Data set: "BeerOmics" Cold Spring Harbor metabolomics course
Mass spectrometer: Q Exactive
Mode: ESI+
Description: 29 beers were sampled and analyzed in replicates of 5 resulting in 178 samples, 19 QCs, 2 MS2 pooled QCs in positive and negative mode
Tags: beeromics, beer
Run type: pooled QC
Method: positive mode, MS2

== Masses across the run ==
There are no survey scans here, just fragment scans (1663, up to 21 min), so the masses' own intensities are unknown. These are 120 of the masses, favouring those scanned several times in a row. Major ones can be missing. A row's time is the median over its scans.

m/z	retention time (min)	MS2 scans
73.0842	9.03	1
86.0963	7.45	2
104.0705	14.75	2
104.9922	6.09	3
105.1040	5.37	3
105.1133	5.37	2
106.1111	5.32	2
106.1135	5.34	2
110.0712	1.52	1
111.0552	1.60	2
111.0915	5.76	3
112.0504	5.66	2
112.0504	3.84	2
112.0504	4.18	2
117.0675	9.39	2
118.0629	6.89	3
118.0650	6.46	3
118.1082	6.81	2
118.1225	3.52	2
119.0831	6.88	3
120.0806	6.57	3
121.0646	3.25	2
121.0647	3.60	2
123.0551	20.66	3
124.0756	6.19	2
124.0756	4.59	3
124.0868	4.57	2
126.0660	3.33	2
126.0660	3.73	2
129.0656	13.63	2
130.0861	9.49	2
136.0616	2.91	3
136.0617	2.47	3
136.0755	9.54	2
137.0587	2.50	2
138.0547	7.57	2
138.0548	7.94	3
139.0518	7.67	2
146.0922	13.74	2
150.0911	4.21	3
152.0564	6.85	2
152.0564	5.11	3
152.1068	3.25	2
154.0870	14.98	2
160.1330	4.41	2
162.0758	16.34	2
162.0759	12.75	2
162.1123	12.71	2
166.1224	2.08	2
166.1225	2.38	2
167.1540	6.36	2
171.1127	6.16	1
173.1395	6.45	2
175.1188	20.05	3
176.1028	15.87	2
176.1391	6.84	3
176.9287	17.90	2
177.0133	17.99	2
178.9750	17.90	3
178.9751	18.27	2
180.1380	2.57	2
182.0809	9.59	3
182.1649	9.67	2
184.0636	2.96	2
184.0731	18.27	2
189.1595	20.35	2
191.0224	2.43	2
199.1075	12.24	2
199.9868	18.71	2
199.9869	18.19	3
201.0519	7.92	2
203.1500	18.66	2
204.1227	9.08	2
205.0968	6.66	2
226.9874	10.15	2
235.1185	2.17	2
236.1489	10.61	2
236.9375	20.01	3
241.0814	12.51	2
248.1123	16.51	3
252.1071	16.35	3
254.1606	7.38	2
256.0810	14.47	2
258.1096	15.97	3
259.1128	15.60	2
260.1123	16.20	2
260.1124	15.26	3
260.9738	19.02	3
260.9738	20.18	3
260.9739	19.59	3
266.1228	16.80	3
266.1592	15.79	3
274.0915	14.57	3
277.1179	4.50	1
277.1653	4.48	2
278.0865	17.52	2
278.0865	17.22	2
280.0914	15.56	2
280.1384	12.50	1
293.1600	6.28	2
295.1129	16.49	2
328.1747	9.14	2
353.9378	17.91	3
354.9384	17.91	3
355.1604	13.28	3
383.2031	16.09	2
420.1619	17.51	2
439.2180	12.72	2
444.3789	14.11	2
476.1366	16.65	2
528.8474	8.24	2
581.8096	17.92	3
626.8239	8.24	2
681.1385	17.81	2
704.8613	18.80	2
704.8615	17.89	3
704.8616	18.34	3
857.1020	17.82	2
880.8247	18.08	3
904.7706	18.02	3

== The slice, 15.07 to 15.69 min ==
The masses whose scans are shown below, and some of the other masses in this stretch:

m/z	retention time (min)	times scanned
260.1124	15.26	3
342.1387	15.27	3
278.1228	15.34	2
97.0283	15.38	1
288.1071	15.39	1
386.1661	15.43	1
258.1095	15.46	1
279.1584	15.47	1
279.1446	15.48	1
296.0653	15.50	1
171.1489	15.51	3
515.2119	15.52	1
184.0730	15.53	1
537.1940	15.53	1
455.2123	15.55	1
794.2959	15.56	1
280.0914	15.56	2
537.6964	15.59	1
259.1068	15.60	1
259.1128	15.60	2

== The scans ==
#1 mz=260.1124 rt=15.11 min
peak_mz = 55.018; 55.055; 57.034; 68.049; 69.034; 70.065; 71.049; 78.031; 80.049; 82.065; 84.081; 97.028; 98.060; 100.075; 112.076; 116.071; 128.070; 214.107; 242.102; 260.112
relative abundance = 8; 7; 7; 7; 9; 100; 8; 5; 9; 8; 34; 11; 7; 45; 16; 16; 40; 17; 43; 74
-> Composition C11H18NO6+; not identified further.

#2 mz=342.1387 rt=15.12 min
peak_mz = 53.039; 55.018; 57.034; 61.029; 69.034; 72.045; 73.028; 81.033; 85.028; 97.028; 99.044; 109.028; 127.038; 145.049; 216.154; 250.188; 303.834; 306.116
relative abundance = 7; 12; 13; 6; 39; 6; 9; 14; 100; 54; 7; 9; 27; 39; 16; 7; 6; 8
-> Ion C12H24NO10+, likely [M+NH4]+ of C12H20O10; structure open.
Chance of each structure for C12H20O10 [M+NH4]+:
  11% bis-fructose 2',1:2,1'-dianhydride, OCC1OC2(COC3(CO2)OC(CO)C(O)C3O)C(O)C1O
  10% OCC1OC(O)C(O)C(O)C1OC1OC2COC(C2O)C1O
  10% OCC1OC2OCC3(OCC(O)C(O)C3O)OC2C(O)C1O
  10% OCC1OC2OC3C(OC(CO)C(O)C3O)OC2C(O)C1O
  9% OCC1OC2OCC3(OC(CO)C(O)C3O)OC2C(O)C1O
  50% not listed

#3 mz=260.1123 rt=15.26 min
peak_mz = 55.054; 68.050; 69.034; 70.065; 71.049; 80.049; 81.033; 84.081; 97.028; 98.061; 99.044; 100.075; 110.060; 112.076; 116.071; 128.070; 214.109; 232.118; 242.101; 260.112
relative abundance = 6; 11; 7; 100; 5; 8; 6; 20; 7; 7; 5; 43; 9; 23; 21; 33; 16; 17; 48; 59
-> Composition C11H18NO6+; not identified further.

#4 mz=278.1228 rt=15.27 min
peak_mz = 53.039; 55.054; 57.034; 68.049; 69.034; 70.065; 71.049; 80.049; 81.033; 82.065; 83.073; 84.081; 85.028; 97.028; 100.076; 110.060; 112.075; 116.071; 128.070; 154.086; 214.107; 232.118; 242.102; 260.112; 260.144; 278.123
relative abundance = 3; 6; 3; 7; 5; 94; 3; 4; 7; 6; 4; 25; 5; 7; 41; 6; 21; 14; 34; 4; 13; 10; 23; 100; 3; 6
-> Ion C11H20NO7+, likely [M+H]+ of C11H19NO7; structure open. Likely class: Carboxylic acids and derivatives.
Chance of each structure for C11H19NO7 [M+H]+:
  16% O=C(CN1CCCC1C(=O)O)C(O)C(O)C(O)CO
  15% N-(1-Deoxy-1-fructosyl)proline, O=C(O)C1CCCN1CC1(O)OC(CO)C(O)C1O
  9% O=C(O)C1CCCN1CC1(O)OCC(O)C(O)C1O
  60% not listed

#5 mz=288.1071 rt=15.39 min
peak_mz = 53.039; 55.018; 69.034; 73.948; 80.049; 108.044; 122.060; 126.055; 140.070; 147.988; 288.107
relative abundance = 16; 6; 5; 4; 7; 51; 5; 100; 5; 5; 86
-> Composition C12H18NO7+; not identified further.

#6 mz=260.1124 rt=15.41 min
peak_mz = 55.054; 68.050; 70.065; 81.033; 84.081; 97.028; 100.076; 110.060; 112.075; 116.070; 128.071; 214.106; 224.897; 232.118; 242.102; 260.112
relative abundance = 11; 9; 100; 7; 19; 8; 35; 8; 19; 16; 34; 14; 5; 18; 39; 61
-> Composition C11H18NO6+; not identified further. Likely class: Carboxylic acids and derivatives.

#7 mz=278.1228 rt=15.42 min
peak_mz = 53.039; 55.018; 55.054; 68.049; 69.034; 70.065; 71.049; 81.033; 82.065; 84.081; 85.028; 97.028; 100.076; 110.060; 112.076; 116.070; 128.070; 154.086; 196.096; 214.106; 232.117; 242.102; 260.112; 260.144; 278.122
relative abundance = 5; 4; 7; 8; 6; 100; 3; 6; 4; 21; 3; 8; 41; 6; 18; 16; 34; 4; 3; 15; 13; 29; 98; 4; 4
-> Ion C11H20NO7+, likely [M+H]+ of C11H19NO7; structure open. Likely class: Carboxylic acids and derivatives.
Chance of each structure for C11H19NO7 [M+H]+:
  16% O=C(CN1CCCC1C(=O)O)C(O)C(O)C(O)CO
  15% N-(1-Deoxy-1-fructosyl)proline, O=C(O)C1CCCN1CC1(O)OC(CO)C(O)C1O
  9% O=C(O)C1CCCN1CC1(O)OCC(O)C(O)C1O
  60% not listed

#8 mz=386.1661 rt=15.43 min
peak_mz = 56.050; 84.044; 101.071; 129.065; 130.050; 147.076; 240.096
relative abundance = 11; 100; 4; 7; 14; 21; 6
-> [M+H]+ of C15H23N5O7; a weak lead is NC(=O)CCC(NC(=O)C(CCC(N)=O)NC(=O)C1CCC(=O)N1)C(=O)O or something close to it.
Chance of each structure:
  34% NC(=O)CCC(NC(=O)C(CCC(N)=O)NC(=O)C1CCC(=O)N1)C(=O)O as [M+H]+
  3% Glu-Gln-Gln, NC(=O)CCC(NC(=O)C(CCC(N)=O)NC(=O)C(N)CCC(=O)O)C(=O)O as [M+H-H2O]+
  63% not listed

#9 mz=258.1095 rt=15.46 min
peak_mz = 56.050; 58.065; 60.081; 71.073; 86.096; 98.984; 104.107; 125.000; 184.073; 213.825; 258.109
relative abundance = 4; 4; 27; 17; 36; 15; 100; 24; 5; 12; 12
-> [M+H]+, C8H20NO6P, C[N+](C)(C)CCOP(=O)([O-])OCC(O)CO, Glycero-3-phosphocholine [level 2] Stereochemistry is not determined.

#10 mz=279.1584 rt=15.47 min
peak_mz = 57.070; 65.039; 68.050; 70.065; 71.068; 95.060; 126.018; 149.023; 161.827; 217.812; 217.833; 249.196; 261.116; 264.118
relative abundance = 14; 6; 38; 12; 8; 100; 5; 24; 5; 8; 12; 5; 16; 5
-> By mass alone: 95.060 C5H7N2+, 70.065 C4H8N+, 68.050 C4H6N+, 65.039 C5H5+, 57.070 C4H9+.

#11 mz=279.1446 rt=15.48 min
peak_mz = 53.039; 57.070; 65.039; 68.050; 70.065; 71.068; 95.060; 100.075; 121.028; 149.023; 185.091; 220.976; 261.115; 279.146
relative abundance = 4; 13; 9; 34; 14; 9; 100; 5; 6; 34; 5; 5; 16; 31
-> Ion formula probably C13H19N4O3+.

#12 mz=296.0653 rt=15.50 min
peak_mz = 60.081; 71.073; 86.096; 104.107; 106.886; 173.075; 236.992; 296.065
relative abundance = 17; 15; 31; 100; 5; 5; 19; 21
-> Elutes with scan 9, and the two masses fit one molecule, C8H20NO6P, as [M+H]+ there and [M+K]+ here. Glycero-3-phosphocholine, C[N+](C)(C)CCOP(=O)([O-])OCC(O)CO; C8H20NO6P, [M+K]+. No standard was run. Likely class: Glycerophospholipids.
Chance of each structure for C8H20NO6P [M+K]+:
  93% Glycero-3-phosphocholine, C[N+](C)(C)CCOP(=O)([O-])OCC(O)CO
  7% not listed

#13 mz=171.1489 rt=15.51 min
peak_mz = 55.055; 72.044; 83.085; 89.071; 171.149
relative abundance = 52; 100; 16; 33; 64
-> [M+H]+ of C9H18N2O, probably 3-Cyclohexyl-1,1-dimethylurea, CN(C)C(=O)NC1CCCCC1.
Chance of each structure for C9H18N2O [M+H]+:
  71% 3-Cyclohexyl-1,1-dimethylurea, CN(C)C(=O)NC1CCCCC1
  29% not listed

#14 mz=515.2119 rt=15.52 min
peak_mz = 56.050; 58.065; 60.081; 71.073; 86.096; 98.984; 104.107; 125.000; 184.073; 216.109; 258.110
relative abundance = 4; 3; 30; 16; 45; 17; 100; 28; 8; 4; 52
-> Comes out with scan 9, and together they fit one molecule, C8H20NO6P, as [M+H]+ there and [2M+H]+ here. So this ion is probably C16H41N2O12P2+.

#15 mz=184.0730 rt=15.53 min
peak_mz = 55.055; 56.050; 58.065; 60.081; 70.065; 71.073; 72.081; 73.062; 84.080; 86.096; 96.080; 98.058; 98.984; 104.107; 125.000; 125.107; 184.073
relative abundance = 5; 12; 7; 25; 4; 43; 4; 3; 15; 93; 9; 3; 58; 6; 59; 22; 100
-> Composition C5H15NO4P+; not identified further.

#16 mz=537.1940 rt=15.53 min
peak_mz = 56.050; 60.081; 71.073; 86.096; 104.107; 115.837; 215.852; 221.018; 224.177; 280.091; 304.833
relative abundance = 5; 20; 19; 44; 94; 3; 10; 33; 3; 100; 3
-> Comes out with scan 9, and together they fit one molecule, C8H20NO6P, as [M+H]+ there and [2M+Na]+ here. That would make the ion C16H40N2NaO12P2+.

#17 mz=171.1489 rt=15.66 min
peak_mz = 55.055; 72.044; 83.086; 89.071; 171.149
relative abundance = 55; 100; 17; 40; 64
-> Ion C9H19N2O+, likely [M+H]+ of C9H18N2O; structure open.
Chance of each structure for C9H18N2O [M+H]+:
  26% 3-Cyclohexyl-1,1-dimethylurea, CN(C)C(=O)NC1CCCCC1
  74% not listed

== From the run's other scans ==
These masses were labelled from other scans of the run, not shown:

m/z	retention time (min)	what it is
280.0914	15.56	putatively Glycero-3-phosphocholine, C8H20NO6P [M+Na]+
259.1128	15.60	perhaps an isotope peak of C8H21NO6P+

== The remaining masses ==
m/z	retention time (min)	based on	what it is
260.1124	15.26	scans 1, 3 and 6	C11H18NO6+
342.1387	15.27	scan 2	probably C12H20O10 [M+NH4]+
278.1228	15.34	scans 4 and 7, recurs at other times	probably C11H19NO7 [M+H]+ (perhaps background, or a peak's tail)
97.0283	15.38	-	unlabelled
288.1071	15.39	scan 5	C12H18NO7+
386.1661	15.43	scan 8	tentatively NC(=O)CCC(NC(=O)C(CCC(N)=O)NC(=O)C1CCC(=O)N1)C(=O)O or an isomer, C15H23N5O7 [M+H]+
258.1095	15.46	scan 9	putatively Glycero-3-phosphocholine, C8H20NO6P [M+H]+
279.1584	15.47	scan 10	unlabelled
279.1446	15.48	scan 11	tentatively C13H19N4O3+
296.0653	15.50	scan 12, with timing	probably [M+K]+ of the molecule that gives 258.1095 (putatively Glycero-3-phosphocholine)
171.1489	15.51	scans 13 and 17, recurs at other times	likely 3-Cyclohexyl-1,1-dimethylurea, C9H18N2O [M+H]+ (perhaps background, or a peak's tail)
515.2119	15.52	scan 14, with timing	probably [2M+H]+ of the molecule that gives 258.1095 (putatively Glycero-3-phosphocholine)
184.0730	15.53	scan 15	C5H15NO4P+
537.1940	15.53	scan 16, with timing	probably [2M+Na]+ of the molecule that gives 258.1095 (putatively Glycero-3-phosphocholine)
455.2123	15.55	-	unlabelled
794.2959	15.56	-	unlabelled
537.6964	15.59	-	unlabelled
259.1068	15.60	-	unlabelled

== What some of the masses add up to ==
- At 15.46 min, 4 masses probably come from one molecule, putatively Glycero-3-phosphocholine (C8H20NO6P): 258.1095 [M+H]+, 296.0653 [M+K]+, 515.2119 [2M+H]+ and 537.1940 [2M+Na]+.